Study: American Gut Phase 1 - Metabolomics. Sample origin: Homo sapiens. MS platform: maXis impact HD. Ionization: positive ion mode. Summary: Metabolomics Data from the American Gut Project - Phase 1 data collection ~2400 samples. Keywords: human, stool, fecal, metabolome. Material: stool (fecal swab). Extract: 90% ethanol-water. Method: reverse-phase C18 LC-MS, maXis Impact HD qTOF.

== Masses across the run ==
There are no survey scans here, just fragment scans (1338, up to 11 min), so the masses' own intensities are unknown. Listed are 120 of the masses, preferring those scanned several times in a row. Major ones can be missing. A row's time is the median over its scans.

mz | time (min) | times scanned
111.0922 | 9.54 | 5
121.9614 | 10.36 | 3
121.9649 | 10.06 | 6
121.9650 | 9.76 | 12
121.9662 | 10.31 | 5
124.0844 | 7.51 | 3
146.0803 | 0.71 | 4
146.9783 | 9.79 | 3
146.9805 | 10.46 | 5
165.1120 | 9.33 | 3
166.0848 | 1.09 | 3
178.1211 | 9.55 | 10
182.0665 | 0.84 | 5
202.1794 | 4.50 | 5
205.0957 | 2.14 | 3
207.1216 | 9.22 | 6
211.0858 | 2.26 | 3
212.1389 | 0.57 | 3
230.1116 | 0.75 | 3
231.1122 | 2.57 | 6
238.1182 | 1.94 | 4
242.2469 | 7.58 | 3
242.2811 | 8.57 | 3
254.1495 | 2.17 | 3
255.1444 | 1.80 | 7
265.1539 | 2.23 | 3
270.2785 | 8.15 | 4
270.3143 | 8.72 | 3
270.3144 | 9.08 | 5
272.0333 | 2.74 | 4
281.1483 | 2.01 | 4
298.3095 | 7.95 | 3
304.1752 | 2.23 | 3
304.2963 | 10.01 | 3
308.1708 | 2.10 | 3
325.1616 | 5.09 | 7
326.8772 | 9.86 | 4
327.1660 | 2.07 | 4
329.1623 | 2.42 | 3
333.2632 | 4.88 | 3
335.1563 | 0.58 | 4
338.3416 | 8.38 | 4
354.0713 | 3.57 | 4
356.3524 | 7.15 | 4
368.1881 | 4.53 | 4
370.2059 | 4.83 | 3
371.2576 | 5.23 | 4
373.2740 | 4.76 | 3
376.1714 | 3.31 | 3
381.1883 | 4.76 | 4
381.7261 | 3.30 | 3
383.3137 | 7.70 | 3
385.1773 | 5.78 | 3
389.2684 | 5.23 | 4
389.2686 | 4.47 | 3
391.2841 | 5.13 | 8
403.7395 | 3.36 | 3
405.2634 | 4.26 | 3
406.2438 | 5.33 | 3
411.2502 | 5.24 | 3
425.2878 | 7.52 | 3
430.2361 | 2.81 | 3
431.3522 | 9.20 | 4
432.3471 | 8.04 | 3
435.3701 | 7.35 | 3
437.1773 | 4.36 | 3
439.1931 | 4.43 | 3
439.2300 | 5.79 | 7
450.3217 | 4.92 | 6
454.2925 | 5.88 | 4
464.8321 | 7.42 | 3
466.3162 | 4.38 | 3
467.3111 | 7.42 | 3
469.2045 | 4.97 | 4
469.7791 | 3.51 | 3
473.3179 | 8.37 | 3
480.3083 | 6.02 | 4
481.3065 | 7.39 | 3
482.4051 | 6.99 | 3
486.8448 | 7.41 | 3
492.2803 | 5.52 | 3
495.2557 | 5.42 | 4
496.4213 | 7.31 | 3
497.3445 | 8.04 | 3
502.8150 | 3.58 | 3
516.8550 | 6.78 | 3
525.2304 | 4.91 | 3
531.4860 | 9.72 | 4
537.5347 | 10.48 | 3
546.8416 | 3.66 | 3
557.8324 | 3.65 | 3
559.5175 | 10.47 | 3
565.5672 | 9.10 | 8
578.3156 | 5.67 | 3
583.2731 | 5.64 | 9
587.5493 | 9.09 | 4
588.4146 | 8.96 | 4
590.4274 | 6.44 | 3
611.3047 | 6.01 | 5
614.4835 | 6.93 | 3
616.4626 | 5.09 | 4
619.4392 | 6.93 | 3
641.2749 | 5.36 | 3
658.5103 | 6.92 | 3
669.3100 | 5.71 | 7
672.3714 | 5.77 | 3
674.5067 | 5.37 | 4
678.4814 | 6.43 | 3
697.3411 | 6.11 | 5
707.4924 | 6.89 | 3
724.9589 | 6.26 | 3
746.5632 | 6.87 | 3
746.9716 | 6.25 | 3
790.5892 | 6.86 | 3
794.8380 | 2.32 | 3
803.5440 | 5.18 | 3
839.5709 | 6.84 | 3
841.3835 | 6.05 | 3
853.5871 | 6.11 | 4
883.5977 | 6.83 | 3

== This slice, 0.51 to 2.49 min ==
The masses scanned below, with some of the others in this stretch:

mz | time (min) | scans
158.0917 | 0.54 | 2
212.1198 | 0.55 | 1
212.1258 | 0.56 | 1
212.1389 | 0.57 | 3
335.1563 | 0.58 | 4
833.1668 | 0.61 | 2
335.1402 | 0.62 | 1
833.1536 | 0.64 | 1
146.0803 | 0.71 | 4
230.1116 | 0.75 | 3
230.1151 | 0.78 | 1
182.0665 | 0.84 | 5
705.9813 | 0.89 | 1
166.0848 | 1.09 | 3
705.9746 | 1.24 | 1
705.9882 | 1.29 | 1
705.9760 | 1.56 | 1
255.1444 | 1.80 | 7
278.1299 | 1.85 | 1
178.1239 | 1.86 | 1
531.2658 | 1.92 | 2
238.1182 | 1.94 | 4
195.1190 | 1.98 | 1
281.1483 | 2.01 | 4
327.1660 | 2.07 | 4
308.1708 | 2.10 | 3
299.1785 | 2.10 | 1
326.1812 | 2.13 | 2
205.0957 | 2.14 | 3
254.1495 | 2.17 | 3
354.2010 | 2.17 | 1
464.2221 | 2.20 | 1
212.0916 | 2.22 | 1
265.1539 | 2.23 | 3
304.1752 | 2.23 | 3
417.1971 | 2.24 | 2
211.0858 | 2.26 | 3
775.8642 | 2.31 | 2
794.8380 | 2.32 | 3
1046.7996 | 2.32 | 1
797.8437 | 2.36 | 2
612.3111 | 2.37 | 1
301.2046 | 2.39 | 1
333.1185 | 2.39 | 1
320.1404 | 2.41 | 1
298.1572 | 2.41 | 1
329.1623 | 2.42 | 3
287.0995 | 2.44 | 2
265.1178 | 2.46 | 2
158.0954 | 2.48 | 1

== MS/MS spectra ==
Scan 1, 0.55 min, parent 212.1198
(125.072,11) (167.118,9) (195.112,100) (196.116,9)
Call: Not annotated.

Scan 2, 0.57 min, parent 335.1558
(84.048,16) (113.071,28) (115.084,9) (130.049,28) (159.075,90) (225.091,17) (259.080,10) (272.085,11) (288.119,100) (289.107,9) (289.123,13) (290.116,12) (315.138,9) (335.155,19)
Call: By mass alone: 130.049 C5H8NO3+, 113.071 C5H9N2O+.

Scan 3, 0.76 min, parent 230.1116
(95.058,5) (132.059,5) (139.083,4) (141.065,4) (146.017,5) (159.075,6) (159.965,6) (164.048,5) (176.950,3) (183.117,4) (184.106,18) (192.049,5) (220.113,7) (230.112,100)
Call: Precursor loses CH2O2 to 184.106. By mass alone: 141.065 C6H9N2O2+.

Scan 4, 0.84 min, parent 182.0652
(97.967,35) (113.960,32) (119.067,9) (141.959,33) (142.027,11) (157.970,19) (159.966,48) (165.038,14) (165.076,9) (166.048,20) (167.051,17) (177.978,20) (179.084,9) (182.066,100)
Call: Precursor loses NH3 to 165.038.

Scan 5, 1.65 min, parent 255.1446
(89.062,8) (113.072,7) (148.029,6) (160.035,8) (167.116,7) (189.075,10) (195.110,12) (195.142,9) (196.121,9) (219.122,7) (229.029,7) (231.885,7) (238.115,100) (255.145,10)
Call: Ion formula C11H19N4O3+; adduct and structure open. A better scan would help confirm this.

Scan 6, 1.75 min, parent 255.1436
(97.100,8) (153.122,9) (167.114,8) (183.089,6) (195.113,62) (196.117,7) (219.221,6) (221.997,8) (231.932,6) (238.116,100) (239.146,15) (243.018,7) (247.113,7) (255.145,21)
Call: Ion formula probably C11H19N4O3+. A better scan would help confirm this.

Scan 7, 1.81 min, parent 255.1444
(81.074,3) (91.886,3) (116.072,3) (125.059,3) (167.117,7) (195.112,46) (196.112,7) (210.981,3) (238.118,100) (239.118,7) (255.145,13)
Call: Ion formula probably C11H19N4O3+. A better scan would help confirm this. Confidence 0.77.
Peaks: 167.117 C9H15N2O+ loss of C2H4N2O2; 195.112 C10H15N2O2+ loss of CH4N2O; 238.118 C11H16N3O3+ loss of NH3; 255.145 C11H19N4O3+ precursor

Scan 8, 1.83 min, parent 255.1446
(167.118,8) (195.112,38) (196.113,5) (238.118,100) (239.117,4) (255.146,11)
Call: Likely formula C11H18N4O3 ([M+H]+, ion C11H19N4O3+). Confidence 0.76.
Structure candidates for C11H18N4O3 [M+H]+, most likely first: NC(=O)NCCCC1NC(=O)C2CCCN2C1=O (in silico): 22%; other: 78%
Peaks: 167.118 C9H15N2O+ loss of C2H4N2O2; 195.112 C10H15N2O2+ loss of CH4N2O; 238.118 C11H16N3O3+ loss of NH3; 255.146 C11H19N4O3+ precursor

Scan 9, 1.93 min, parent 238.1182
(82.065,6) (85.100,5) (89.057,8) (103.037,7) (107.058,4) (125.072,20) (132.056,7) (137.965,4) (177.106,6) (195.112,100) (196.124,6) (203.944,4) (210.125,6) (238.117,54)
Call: Ion formula probably C11H16N3O3+. Confidence 0.50.
Structure candidates for C11H15N3O3 [M+H]+, most likely first: O=C=NCCCCN1C(=O)C2CCCN2C1=O (in silico): 10%; other: 90%
Peaks: 82.065 C5H8N+ loss of C6H8N2O3; 85.100 C6H13+ loss of C5H3N3O3; 132.056 C7H6N3+ loss of C4H10O3; 195.112 C10H15N2O2+ loss of HNCO; 238.117 C11H16N3O3+ precursor

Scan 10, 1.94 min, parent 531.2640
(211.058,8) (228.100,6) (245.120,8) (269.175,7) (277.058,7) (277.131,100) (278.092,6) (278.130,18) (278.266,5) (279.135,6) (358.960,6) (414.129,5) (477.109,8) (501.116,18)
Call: Likely formula C11H18N4O3 ([2M+Na]+, ion C22H36N8NaO6+). This ion alone may not settle the call. Confidence 0.72.
Peaks: 277.131 C16H18N2NaO+

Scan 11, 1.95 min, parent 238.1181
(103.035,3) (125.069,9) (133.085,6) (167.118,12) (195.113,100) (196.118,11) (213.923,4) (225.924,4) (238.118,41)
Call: Comes out with scan 10, and together they fit one molecule, C11H18N4O3, as [2M+Na]+ there and [M+H-NH3]+ here. So this ion is probably C11H16N3O3+.
Peaks: 167.118 C9H15N2O+ loss of C2HNO2; 195.113 C10H15N2O2+ loss of HNCO; 238.118 C11H16N3O3+ precursor

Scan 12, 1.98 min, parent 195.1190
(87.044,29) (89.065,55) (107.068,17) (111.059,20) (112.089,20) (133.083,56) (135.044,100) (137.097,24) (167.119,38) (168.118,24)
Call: No annotation.

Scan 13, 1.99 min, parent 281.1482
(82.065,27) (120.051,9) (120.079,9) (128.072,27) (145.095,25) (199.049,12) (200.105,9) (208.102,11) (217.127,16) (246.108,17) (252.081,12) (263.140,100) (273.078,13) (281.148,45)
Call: Ion formula probably C14H21N2O4+. A better scan would help confirm this.

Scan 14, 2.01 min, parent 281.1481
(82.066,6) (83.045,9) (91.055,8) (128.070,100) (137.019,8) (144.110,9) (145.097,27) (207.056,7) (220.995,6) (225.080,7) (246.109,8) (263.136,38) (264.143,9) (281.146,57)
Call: Precursor loses H2O to 263.136. By mass alone: 91.055 C7H7+.

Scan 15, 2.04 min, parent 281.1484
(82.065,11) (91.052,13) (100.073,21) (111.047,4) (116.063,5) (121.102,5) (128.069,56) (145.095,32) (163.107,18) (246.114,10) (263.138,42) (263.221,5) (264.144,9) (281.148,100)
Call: Likely formula C14H20N2O4 ([M+H]+, ion C14H21N2O4+). A better scan would help confirm this. Confidence 0.72.
Structure candidates for C14H20N2O4 [M+H]+, most likely first: Val-Tyr, CC(C)C(N)C(=O)NC(Cc1ccc(O)cc1)C(=O)O: 9%; 2-(5-aminopentanoylamino)-3-(4-hydroxyphenyl)propanoic acid, NCCCCC(=O)NC(Cc1ccc(O)cc1)C(=O)O: 6%; Tyrosyl-Valine, CC(C)C(NC(=O)C(N)Cc1ccc(O)cc1)C(=O)O: 4%; other: 81%
Peaks: 82.065 C5H8N+ loss of C9H13NO4; 128.069 C6H10NO2+ loss of C8H11NO2; 163.107 C6H15N2O3+ loss of C8H6O; 263.138 C14H19N2O3+ loss of H2O; 281.148 C14H21N2O4+ precursor

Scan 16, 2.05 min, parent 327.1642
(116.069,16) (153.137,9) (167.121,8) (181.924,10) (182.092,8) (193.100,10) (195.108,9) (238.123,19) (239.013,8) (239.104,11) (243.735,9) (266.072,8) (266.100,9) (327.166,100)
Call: Unassigned.

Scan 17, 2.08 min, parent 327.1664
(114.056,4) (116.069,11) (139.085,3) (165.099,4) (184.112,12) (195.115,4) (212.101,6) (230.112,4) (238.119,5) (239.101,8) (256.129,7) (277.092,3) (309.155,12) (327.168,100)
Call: Ion formula probably C14H23N4O5+.

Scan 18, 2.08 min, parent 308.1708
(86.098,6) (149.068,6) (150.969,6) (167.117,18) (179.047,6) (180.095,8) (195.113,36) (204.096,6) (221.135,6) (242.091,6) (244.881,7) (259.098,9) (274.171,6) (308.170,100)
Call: Ion formula probably C14H22N5O3+. A better scan would help confirm this.

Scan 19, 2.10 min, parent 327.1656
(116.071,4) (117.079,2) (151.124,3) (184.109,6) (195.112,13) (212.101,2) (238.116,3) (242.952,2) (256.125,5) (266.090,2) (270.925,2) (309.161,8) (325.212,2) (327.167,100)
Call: By mass alone: 151.124 C9H15N2+, 116.071 C5H10NO2+.

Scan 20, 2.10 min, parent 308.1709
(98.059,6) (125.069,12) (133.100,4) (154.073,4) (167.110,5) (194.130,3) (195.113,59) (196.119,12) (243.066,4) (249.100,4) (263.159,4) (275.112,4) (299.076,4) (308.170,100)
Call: Ion formula probably C14H22N5O3+. A better scan would help confirm this. Confidence 0.56.
Peaks: 154.073 C5H8N5O+ loss of C9H14O2; 195.113 C10H15N2O2+ loss of C4H7N3O; 308.170 C14H22N5O3+ precursor

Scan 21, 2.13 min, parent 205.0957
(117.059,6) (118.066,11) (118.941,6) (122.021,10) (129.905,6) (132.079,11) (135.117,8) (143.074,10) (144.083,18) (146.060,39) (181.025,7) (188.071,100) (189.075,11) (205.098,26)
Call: Likely Tryptophan, NC(Cc1c[nH]c2ccccc12)C(=O)O (C11H12N2O2, [M+H]+). A better scan would help confirm this. Confidence 0.79.
Structure candidates for C11H12N2O2 [M+H]+, most likely first: Tryptophan, NC(Cc1c[nH]c2ccccc12)C(=O)O: 79%; other: 21%
Peaks: 118.066 C8H8N+ loss of C3H5NO2; 146.060 C9H8NO+ loss of C2H5NO; 188.071 C11H10NO2+ loss of NH3; 205.098 C11H13N2O2+ precursor

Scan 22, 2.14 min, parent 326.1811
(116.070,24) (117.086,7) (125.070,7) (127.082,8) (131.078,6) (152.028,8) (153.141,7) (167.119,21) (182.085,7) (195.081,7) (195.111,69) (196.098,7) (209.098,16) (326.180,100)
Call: By mass alone: 116.070 C5H10NO2+.

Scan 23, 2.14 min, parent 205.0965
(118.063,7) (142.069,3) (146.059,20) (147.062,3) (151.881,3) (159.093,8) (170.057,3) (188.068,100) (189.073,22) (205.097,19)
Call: Ion formula probably C11H13N2O2+. A better scan would help confirm this.

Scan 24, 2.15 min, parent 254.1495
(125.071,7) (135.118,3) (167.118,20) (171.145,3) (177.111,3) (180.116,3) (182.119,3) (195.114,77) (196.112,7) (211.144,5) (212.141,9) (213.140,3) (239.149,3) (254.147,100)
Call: By mass alone: 167.118 C9H15N2O+, 125.071 C6H9N2O+.

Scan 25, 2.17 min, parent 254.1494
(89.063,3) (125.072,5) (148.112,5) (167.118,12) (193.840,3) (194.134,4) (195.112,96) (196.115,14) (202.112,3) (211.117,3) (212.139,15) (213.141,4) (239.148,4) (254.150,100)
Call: Ion formula probably C12H20N3O3+. A better scan would help confirm this. Confidence 0.82.
Peaks: 148.112 C10H14N+ loss of C2H6N2O3; 167.118 C9H15N2O+ loss of C3H5NO2; 195.112 C10H15N2O2+ loss of C2H5NO; 212.139 C10H18N3O2+ loss of C2H2O; 254.150 C12H20N3O3+ precursor

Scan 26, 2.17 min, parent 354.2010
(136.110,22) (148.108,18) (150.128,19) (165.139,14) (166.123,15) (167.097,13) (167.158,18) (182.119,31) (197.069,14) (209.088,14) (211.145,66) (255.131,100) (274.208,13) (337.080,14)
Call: By mass alone: 166.123 C10H16NO+, 150.128 C10H16N+.

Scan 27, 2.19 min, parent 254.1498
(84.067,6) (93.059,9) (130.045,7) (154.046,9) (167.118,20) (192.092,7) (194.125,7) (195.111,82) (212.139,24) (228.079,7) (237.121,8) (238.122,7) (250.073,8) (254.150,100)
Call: Ion formula C12H20N3O3+; adduct and structure open. A better scan would help confirm this.

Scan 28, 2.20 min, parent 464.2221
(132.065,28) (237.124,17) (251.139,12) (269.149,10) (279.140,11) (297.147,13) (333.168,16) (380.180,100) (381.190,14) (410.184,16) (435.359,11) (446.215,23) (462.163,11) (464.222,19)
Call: By mass alone: 132.065 C5H10NO3+.

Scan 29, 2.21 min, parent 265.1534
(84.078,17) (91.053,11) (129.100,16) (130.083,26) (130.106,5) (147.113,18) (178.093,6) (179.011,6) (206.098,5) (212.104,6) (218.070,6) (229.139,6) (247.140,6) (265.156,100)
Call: Ion formula probably C14H21N2O3+.

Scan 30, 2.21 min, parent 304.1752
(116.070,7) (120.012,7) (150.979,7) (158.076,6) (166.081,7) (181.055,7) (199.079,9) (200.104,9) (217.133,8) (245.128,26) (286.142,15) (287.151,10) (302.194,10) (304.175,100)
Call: Ion formula probably C15H22N5O2+. A better scan would help confirm this.

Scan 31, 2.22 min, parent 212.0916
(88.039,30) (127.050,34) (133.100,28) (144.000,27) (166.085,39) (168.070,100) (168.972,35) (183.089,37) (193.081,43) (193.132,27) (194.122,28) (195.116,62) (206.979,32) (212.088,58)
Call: Ion formula probably C10H14NO4+. This ion alone may not settle the call.

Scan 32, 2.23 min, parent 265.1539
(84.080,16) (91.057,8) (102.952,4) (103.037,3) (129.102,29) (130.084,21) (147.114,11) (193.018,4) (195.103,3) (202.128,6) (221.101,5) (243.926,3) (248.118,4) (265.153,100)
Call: Ion formula probably C14H21N2O3+. A better scan would help confirm this.

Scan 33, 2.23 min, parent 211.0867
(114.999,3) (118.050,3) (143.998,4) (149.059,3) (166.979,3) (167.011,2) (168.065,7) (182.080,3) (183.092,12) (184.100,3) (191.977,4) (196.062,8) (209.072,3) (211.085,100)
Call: Likely formula C13H10N2O ([M+H]+, ion C13H11N2O+).

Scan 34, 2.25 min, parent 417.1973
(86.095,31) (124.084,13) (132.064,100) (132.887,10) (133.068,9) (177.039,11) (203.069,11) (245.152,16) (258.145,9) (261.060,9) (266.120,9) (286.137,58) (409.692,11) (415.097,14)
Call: Ion formula probably C17H29N4O8+. Confidence 0.69.
Structure candidates for C17H28N4O8 [M+H]+, most likely first: CCC(C)C(NC(=O)C(CC(=O)O)NC(=O)CN)C(=O)N1CC(O)CC1C(=O)O (in silico): 11%; CCC(C)C(NC=O)C(=O)NCC(=O)NC(CO)C(=O)N1CC(O)CC1C(=O)O (in silico): 3%; other: 86%
Peaks: 177.039 C6H9O6+; 203.069 C10H9N3O2+•; 258.145 C11H20N3O4+ loss of C6H9NO4; 261.060 C10H13O8+ loss of C7H16N4

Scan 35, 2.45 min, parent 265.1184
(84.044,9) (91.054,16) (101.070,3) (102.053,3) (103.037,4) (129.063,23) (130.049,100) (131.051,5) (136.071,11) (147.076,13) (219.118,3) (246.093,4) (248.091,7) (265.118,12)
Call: Neutral formula C13H16N2O4 ([M+H]+); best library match Phenylacetylglutamine, SMILES NC(=O)CCC(NC(=O)Cc1ccccc1)C(=O)O. Class: Carboxylic acids and derivatives.
Peaks: 84.044 C4H6NO+ loss of C9H11NO3; 91.054 C7H7+ benzyl/tropylium; 101.070 C4H9N2O+ loss of C9H8O3; 130.049 C5H8NO3+ loss of C8H9NO; 147.076 C5H11N2O3+ loss of C8H6O; 248.091 C13H14NO4+ loss of NH3; 265.118 C13H17N2O4+ precursor

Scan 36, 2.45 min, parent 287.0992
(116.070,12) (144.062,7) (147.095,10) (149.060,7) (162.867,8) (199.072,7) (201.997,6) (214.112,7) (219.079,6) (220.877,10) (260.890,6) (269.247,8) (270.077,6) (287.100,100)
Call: Comes out with scan 35, and together they fit one molecule, C13H16N2O4, as [M+H]+ there and [M+Na]+ here. So this ion is probably C13H16N2NaO4+.

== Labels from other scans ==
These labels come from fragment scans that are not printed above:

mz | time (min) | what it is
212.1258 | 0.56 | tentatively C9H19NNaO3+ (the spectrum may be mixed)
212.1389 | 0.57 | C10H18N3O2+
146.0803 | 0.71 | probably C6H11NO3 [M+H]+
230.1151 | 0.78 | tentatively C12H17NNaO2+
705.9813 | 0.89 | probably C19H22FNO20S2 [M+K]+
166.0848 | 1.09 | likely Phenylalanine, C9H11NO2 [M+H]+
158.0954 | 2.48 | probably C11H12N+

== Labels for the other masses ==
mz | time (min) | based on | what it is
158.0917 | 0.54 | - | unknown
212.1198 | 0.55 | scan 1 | unknown
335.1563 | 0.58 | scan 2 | unknown
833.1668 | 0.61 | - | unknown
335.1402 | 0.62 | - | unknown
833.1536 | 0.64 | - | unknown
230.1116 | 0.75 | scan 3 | unknown
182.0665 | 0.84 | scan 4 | unknown
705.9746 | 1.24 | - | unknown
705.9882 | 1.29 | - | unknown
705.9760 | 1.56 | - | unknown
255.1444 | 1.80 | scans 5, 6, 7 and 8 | probably C11H18N4O3 [M+H]+
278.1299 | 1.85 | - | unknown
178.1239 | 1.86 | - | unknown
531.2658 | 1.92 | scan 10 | probably C11H18N4O3 [2M+Na]+
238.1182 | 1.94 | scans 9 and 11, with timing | probably [M+H-NH3]+ of the molecule that gives 531.2658 (C11H18N4O3)
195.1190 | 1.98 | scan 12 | unknown
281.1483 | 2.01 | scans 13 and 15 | probably C14H20N2O4 [M+H]+
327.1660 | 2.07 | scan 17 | tentatively C14H23N4O5+
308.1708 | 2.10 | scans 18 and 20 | tentatively C14H22N5O3+
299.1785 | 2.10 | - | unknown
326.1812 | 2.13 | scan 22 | unknown
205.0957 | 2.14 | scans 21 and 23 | likely Tryptophan, C11H12N2O2 [M+H]+
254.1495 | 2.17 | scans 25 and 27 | tentatively C12H20N3O3+
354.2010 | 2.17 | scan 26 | unknown
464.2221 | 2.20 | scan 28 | unknown
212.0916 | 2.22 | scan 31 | tentatively C10H14NO4+
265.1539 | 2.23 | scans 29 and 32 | tentatively C14H21N2O3+
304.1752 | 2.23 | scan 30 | tentatively C15H22N5O2+
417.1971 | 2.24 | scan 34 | tentatively C17H29N4O8+
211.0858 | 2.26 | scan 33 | probably C13H10N2O [M+H]+
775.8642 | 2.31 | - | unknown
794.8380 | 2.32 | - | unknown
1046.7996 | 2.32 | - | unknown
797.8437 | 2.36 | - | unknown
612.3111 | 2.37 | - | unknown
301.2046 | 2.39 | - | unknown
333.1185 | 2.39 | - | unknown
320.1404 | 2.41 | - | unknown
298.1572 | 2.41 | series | likely an ethoxylated polymer, in a series with steps of C2H4O
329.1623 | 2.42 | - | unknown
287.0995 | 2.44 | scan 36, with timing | probably [M+Na]+ of the molecule that gives 265.1178 (putatively Phenylacetylglutamine)
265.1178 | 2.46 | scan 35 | putatively Phenylacetylglutamine, C13H16N2O4 [M+H]+

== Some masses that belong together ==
- At 1.92 min, 2 masses probably come from one molecule, C11H18N4O3: 531.2658 [2M+Na]+ and 238.1182 [M+H-NH3]+.
- At 2.46 min, 2 masses probably come from one molecule, putatively Phenylacetylglutamine (C13H16N2O4): 265.1178 [M+H]+ and 287.0995 [M+Na]+.